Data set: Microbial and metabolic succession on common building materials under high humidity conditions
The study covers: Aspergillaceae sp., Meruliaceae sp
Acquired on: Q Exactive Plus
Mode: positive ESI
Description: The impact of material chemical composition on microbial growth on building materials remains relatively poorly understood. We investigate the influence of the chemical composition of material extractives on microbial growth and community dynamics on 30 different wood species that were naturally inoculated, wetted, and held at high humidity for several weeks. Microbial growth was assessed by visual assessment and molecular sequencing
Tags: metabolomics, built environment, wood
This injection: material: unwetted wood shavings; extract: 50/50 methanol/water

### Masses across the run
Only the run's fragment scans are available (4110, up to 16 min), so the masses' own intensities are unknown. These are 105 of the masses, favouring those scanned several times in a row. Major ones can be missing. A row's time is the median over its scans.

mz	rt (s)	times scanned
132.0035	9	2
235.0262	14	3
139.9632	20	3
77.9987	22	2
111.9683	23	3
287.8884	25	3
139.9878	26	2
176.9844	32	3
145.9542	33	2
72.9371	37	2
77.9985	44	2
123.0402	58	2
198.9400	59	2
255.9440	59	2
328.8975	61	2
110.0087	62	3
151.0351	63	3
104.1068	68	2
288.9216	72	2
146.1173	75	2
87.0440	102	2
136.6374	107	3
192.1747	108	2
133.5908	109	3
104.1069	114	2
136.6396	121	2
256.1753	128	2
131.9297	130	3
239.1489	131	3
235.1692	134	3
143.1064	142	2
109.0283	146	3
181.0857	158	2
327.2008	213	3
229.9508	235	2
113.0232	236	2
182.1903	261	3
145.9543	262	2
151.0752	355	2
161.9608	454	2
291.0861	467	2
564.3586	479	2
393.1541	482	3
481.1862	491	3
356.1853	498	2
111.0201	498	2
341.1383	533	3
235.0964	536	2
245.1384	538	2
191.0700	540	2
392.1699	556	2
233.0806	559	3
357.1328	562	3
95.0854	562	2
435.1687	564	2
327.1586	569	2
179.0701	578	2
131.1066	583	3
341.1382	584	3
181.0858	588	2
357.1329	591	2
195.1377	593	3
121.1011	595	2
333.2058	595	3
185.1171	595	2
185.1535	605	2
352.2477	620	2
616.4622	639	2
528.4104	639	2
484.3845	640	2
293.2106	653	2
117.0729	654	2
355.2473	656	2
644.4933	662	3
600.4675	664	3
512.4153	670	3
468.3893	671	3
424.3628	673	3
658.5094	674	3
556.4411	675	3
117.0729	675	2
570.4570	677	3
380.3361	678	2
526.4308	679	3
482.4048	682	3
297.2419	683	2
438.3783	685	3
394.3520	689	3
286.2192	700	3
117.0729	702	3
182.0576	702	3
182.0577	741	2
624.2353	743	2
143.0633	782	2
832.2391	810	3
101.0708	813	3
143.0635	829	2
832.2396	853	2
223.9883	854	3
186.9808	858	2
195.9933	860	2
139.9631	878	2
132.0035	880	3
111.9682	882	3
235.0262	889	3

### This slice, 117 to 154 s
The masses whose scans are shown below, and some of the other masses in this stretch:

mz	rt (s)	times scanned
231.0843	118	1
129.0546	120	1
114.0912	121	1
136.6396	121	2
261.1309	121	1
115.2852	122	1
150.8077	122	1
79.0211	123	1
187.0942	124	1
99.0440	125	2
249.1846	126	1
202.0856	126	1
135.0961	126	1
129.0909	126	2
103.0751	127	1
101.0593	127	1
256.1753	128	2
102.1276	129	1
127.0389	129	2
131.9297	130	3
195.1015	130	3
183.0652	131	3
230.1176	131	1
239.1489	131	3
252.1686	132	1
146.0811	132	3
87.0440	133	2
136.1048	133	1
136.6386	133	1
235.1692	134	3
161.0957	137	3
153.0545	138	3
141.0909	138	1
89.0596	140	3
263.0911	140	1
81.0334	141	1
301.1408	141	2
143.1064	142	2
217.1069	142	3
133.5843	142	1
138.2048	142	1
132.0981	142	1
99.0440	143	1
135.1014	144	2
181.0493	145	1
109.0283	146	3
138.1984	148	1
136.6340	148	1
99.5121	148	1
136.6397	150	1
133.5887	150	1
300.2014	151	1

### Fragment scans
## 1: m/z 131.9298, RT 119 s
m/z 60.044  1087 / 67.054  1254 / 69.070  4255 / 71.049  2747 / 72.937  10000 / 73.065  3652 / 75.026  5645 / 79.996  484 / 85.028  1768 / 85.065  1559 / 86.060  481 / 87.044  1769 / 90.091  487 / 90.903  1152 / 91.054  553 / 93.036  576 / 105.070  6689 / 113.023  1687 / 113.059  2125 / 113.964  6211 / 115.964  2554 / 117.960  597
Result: Reads as inorganic or metal-containing ion. This scan alone may not settle the call. Estimated probability 0.78.

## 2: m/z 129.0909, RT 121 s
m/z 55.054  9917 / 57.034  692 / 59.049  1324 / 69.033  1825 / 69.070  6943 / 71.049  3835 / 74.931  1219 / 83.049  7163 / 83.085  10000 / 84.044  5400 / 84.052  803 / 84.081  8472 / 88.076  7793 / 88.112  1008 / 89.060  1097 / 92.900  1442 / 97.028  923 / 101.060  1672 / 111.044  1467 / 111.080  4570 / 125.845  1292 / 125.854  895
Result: Neutral losses: H2O to 111.080, CH2O2 to 83.085, C2H6O to 83.049, C2H4O2 to 69.070. By mass alone: 89.060 C4H9O2+, 88.076 C4H10NO+, 84.081 C5H10N+, 84.044 C4H6NO+, 83.085 C6H11+, 71.049 C4H7O+, 69.070 C5H9+, 59.049 C3H7O+, 57.034 C3H5O+, 55.054 C4H7+. Commonly read as 84.081 (lysine or pipecolate immonium), 84.044 (glutamate or glutamine fragment), though other structures fit.

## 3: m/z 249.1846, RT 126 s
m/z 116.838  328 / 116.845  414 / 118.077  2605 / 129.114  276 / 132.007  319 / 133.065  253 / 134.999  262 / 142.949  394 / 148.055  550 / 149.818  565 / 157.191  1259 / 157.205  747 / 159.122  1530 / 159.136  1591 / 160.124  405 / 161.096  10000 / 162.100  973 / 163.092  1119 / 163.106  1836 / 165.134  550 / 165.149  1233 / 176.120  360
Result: Tentative composition C16H25O2+. May be an in-source fragment. Estimated probability 0.86.
Peak assignments:
  m/z 161.096 C11H13O+ (C5H12O lost)
  m/z 118.077 C9H10+•

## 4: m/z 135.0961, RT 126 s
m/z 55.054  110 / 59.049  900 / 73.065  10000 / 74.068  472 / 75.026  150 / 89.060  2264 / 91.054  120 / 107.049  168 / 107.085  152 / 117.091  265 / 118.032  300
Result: Unknown.

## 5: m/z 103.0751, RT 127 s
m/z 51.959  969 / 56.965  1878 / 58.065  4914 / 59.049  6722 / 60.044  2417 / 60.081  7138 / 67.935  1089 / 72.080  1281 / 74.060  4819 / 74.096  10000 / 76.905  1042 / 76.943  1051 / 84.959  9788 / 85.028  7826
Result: Tentative composition C5H11O2+.

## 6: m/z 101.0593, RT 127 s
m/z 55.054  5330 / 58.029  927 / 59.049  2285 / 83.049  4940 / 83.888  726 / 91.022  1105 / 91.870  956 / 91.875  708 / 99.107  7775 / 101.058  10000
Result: Ion C5H9O2+, likely [M+H]+ of C5H8O2; structure open. This scan alone may not settle the call. Estimated probability 0.92.
Structure candidates for C5H8O2 [M+H]+, most likely first:
  Acetylacetone, CC(=O)CC(C)=O (0.32)
  4-Oxopentanal, CC(=O)CCC=O (0.09)
  Glutaraldehyde, O=CCCCC=O (0.08)
  not listed (0.51)
Peak assignments:
  m/z 101.058 C5H9O2+ precursor
  m/z 83.049 C5H7O+ (H2O lost)
  m/z 59.049 C3H7O+ (C2H2O lost)
  m/z 55.054 C4H7+ (CH2O2 lost)

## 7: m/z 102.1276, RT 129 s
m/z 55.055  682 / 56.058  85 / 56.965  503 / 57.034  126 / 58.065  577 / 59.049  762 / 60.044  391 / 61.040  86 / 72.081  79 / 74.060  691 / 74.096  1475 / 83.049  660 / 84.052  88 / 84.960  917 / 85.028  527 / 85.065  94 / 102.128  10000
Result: Tentatively Triethylamine, CCN(CC)CC (C6H15N, [M+H]+).

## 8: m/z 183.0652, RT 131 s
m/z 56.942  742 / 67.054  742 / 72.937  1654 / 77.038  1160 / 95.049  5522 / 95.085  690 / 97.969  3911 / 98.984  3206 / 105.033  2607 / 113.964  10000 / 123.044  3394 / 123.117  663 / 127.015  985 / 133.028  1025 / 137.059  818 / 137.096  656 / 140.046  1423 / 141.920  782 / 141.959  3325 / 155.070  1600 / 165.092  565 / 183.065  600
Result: Ion C9H11O4+, likely [M+H]+ of C9H10O4; structure open. Some main peaks are unassigned, so the spectrum may be mixed.

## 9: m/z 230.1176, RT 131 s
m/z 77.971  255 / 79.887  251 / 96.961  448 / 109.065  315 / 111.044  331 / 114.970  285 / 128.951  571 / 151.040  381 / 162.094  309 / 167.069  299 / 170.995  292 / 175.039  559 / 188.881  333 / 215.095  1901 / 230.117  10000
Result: Tentative composition C14H16NO2+.

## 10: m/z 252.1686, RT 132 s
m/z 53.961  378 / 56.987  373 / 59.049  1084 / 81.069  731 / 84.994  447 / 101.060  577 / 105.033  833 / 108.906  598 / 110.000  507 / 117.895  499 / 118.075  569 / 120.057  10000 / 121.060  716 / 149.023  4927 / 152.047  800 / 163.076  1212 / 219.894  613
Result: By mass alone: 101.060 C5H9O2+, 81.069 C6H9+, 59.049 C3H7O+.

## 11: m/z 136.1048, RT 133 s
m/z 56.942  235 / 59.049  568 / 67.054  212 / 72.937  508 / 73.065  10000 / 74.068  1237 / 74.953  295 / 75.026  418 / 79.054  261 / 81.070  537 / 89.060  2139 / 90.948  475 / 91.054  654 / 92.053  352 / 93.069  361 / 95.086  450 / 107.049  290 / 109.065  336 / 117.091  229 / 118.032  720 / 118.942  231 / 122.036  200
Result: [M+H]+ of C6H14O3, probably 2-(2-Ethoxyethoxy)ethanol, CCOCCOCCO. What was isolated is the M+1 isotope of that ion. Estimated probability 0.76.

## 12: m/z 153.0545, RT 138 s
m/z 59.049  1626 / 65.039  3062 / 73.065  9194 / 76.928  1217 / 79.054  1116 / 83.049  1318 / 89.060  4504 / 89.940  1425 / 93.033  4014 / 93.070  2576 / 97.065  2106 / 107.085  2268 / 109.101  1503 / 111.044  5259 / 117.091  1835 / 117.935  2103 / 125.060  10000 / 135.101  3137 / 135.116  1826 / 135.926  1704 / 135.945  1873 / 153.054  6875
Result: Tentatively Vanillin, COc1cc(C=O)ccc1O or a related isomer (C8H8O3, [M+H]+).

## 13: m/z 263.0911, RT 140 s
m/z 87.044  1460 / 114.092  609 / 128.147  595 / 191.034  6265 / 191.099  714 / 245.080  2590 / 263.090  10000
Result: Ion C14H15O5+, likely [M+H]+ of C14H14O5; structure open. Estimated probability 0.93.
Peak assignments:
  m/z 263.090 C14H15O5+ precursor
  m/z 245.080 C14H13O4+ (H2O lost)
  m/z 191.034 C10H7O4+ (C4H8O lost)
  m/z 87.044 C4H7O2+ (C10H8O3 lost)

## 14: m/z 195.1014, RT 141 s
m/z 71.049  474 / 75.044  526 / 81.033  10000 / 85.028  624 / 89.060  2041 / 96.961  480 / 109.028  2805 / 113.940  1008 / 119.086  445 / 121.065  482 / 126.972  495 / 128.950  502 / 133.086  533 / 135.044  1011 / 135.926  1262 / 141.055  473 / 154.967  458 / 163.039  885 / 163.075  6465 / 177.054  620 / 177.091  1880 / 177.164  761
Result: Composition C11H15O3+; not identified further. Estimated probability 0.99.
Peak assignments:
  m/z 177.091 C11H13O2+ (H2O lost)
  m/z 163.075 C10H11O2+ (CH4O lost)
  m/z 141.055 C7H9O3+ (C4H6 lost)
  m/z 135.044 C8H7O2+ (C3H8O lost)
  m/z 121.065 C8H9O+ (C3H6O2 lost)
  m/z 119.086 C9H11+ (C2H4O3 lost)
  m/z 109.028 C6H5O2+ (C5H10O lost)
  m/z 85.028 C4H5O2+ (C7H10O lost)
  m/z 81.033 C5H5O+ (C6H10O2 lost)
  m/z 75.044 C3H7O2+ (C8H8O lost)
  m/z 71.049 C4H7O+ (C7H8O2 lost)

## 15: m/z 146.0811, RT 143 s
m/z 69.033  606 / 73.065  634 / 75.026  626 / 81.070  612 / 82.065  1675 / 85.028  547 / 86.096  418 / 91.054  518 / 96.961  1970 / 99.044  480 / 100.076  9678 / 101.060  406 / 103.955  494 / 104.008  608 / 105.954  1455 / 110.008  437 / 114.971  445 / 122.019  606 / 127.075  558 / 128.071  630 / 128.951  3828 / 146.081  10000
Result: Ion C6H12NO3+, likely [M+H]+ of C6H11NO3; structure open. Estimated probability 0.93. Class: Carboxylic acids and derivatives.
Peak assignments:
  m/z 146.081 C6H12NO3+ precursor
  m/z 128.071 C6H10NO2+ (H2O lost)
  m/z 101.060 C5H9O2+ (CH3NO lost)
  m/z 100.076 C5H10NO+ (CH2O2 lost)
  m/z 99.044 C5H7O2+ (CH5NO lost)
  m/z 85.028 C4H5O2+ (C2H7NO lost)
  m/z 82.065 C5H8N+ (CH2O2 + H2O lost)
  m/z 73.065 C4H9O+ (C2H3NO2 lost)
  m/z 69.033 C4H5O+ (C2H7NO2 lost)

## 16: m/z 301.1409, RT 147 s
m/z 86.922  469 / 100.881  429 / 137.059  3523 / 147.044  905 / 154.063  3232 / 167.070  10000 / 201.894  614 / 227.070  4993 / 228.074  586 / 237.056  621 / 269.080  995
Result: Tentative composition C16H22NaO4+. Estimated probability 0.68.
Peak assignments:
  m/z 167.070 C9H11O3+ (C7H11NaO lost)
  m/z 154.063 C8H10O3+•
  m/z 147.044 C9H7O2+ (C7H15NaO2 lost)
  m/z 137.059 C8H9O2+ (C8H13NaO2 lost)

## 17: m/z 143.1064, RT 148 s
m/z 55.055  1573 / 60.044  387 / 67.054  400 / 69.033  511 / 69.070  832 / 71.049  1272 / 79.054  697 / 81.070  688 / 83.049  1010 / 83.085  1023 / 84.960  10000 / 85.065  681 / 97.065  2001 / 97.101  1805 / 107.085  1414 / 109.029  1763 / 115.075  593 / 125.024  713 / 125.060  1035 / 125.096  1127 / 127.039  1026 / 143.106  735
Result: Ion C8H15O2+, likely [M+H]+ of C8H14O2; structure open. Some main peaks are unassigned, so the spectrum may be mixed.

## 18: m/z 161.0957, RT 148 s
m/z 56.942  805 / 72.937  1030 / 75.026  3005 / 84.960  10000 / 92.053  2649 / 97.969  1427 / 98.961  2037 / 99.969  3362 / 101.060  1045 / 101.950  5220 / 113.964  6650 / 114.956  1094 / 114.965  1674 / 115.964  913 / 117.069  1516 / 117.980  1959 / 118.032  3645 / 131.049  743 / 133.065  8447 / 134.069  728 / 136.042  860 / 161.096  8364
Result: Tentative composition C11H13O+. May be an in-source fragment. Some main peaks are unassigned, so the spectrum may be mixed.

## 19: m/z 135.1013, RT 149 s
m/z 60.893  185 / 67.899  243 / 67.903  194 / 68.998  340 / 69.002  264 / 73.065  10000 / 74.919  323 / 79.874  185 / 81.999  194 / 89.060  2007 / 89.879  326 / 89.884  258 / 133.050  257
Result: [M+H]+ of C6H14O3, probably 2-(2-Ethoxyethoxy)ethanol, CCOCCOCCO. This scan alone may not settle the call. Estimated probability 0.76.
Structure candidates for C6H14O3 [M+H]+, most likely first:
  2-(2-Ethoxyethoxy)ethanol, CCOCCOCCO (0.76)
  not listed (0.24)
Peak assignments:
  m/z 89.060 C4H9O2+ (C2H6O lost)
  m/z 73.065 C4H9O+ (C2H6O2 lost)

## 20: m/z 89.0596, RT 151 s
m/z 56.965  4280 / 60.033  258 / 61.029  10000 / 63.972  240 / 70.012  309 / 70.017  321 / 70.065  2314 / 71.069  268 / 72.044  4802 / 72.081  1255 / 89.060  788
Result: Neutral losses: C2H4 to 61.029. By mass alone: 61.029 C2H5O2+.

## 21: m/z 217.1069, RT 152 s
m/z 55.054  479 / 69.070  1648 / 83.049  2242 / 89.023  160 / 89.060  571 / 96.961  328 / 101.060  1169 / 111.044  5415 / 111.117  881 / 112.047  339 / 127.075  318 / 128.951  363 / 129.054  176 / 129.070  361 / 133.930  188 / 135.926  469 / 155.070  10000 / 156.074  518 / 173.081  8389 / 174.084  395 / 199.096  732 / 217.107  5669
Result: Composition C10H17O5+; not identified further. Estimated probability 0.99.
Peak assignments:
  m/z 217.107 C10H17O5+ precursor
  m/z 199.096 C10H15O4+ (H2O lost)
  m/z 173.081 C8H13O4+ (C2H4O lost)
  m/z 155.070 C8H11O3+ (C2H6O2 lost)
  m/z 111.117 C8H15+ (C2H2O5 lost)
  m/z 111.044 C6H7O2+ (C4H10O3 lost)
  m/z 101.060 C5H9O2+ (C5H8O3 lost)
  m/z 89.060 C4H9O2+ (C6H8O3 lost)
  m/z 83.049 C5H7O+ (C5H10O4 lost)
  m/z 69.070 C5H9+ (C5H8O5 lost)
  m/z 55.054 C4H7+ (C6H10O5 lost)

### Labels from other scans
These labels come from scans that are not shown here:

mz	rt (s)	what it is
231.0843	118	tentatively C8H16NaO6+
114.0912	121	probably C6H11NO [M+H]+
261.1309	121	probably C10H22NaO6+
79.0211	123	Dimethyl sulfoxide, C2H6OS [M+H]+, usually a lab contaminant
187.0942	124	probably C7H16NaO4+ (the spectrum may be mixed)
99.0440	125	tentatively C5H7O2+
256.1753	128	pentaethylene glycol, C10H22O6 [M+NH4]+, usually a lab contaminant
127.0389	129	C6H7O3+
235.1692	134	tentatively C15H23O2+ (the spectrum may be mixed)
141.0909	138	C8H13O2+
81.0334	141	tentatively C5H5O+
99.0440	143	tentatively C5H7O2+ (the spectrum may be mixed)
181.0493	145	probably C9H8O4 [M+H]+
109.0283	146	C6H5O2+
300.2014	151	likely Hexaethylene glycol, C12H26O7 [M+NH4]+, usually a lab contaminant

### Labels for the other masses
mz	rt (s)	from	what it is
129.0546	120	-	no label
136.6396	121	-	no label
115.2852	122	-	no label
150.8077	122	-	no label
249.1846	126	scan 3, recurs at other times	tentatively C16H25O2+ (perhaps background, or a peak's tail)
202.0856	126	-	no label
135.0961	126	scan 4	no label
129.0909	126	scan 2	no label
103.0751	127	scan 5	tentatively C5H11O2+
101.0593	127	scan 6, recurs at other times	probably C5H8O2 [M+H]+ (perhaps background, or a peak's tail)
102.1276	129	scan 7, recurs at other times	tentatively Triethylamine, C6H15N [M+H]+, usually a lab contaminant (perhaps background, or a peak's tail)
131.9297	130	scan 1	probably an inorganic or metal-containing ion
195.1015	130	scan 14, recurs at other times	C11H15O3+ (perhaps background, or a peak's tail)
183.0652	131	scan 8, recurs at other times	probably C9H10O4 [M+H]+ (the spectrum may be mixed) (perhaps background, or a peak's tail)
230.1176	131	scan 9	tentatively C14H16NO2+
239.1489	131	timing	probably [M+H]+ of the molecule that gives 256.1753 (pentaethylene glycol), usually a lab contaminant
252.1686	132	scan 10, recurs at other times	no label (perhaps background, or a peak's tail)
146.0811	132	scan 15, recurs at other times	probably C6H11NO3 [M+H]+ (perhaps background, or a peak's tail)
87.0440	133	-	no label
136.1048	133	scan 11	perhaps an isotope peak of C6H15O3+
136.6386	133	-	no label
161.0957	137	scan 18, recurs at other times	tentatively C11H13O+ (the spectrum may be mixed) (perhaps background, or a peak's tail)
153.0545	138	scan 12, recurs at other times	tentatively Vanillin or an isomer, C8H8O3 [M+H]+ (perhaps background, or a peak's tail)
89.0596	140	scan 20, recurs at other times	no label (perhaps background, or a peak's tail)
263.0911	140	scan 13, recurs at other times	probably C14H14O5 [M+H]+ (perhaps background, or a peak's tail)
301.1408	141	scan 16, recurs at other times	tentatively C16H22NaO4+ (perhaps background, or a peak's tail)
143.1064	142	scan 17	probably C8H14O2 [M+H]+ (the spectrum may be mixed)
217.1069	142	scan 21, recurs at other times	C10H17O5+ (perhaps background, or a peak's tail)
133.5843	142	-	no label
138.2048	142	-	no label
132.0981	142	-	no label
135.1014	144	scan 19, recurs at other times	likely 2-(2-Ethoxyethoxy)ethanol, C6H14O3 [M+H]+, usually a lab contaminant (perhaps background, or a peak's tail)
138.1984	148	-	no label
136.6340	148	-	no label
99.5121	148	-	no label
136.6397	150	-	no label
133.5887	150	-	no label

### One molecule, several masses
- At 128 s, 2 masses probably come from one molecule, pentaethylene glycol (C10H22O6), usually a lab contaminant: 256.1753 [M+NH4]+ and 239.1489 [M+H]+.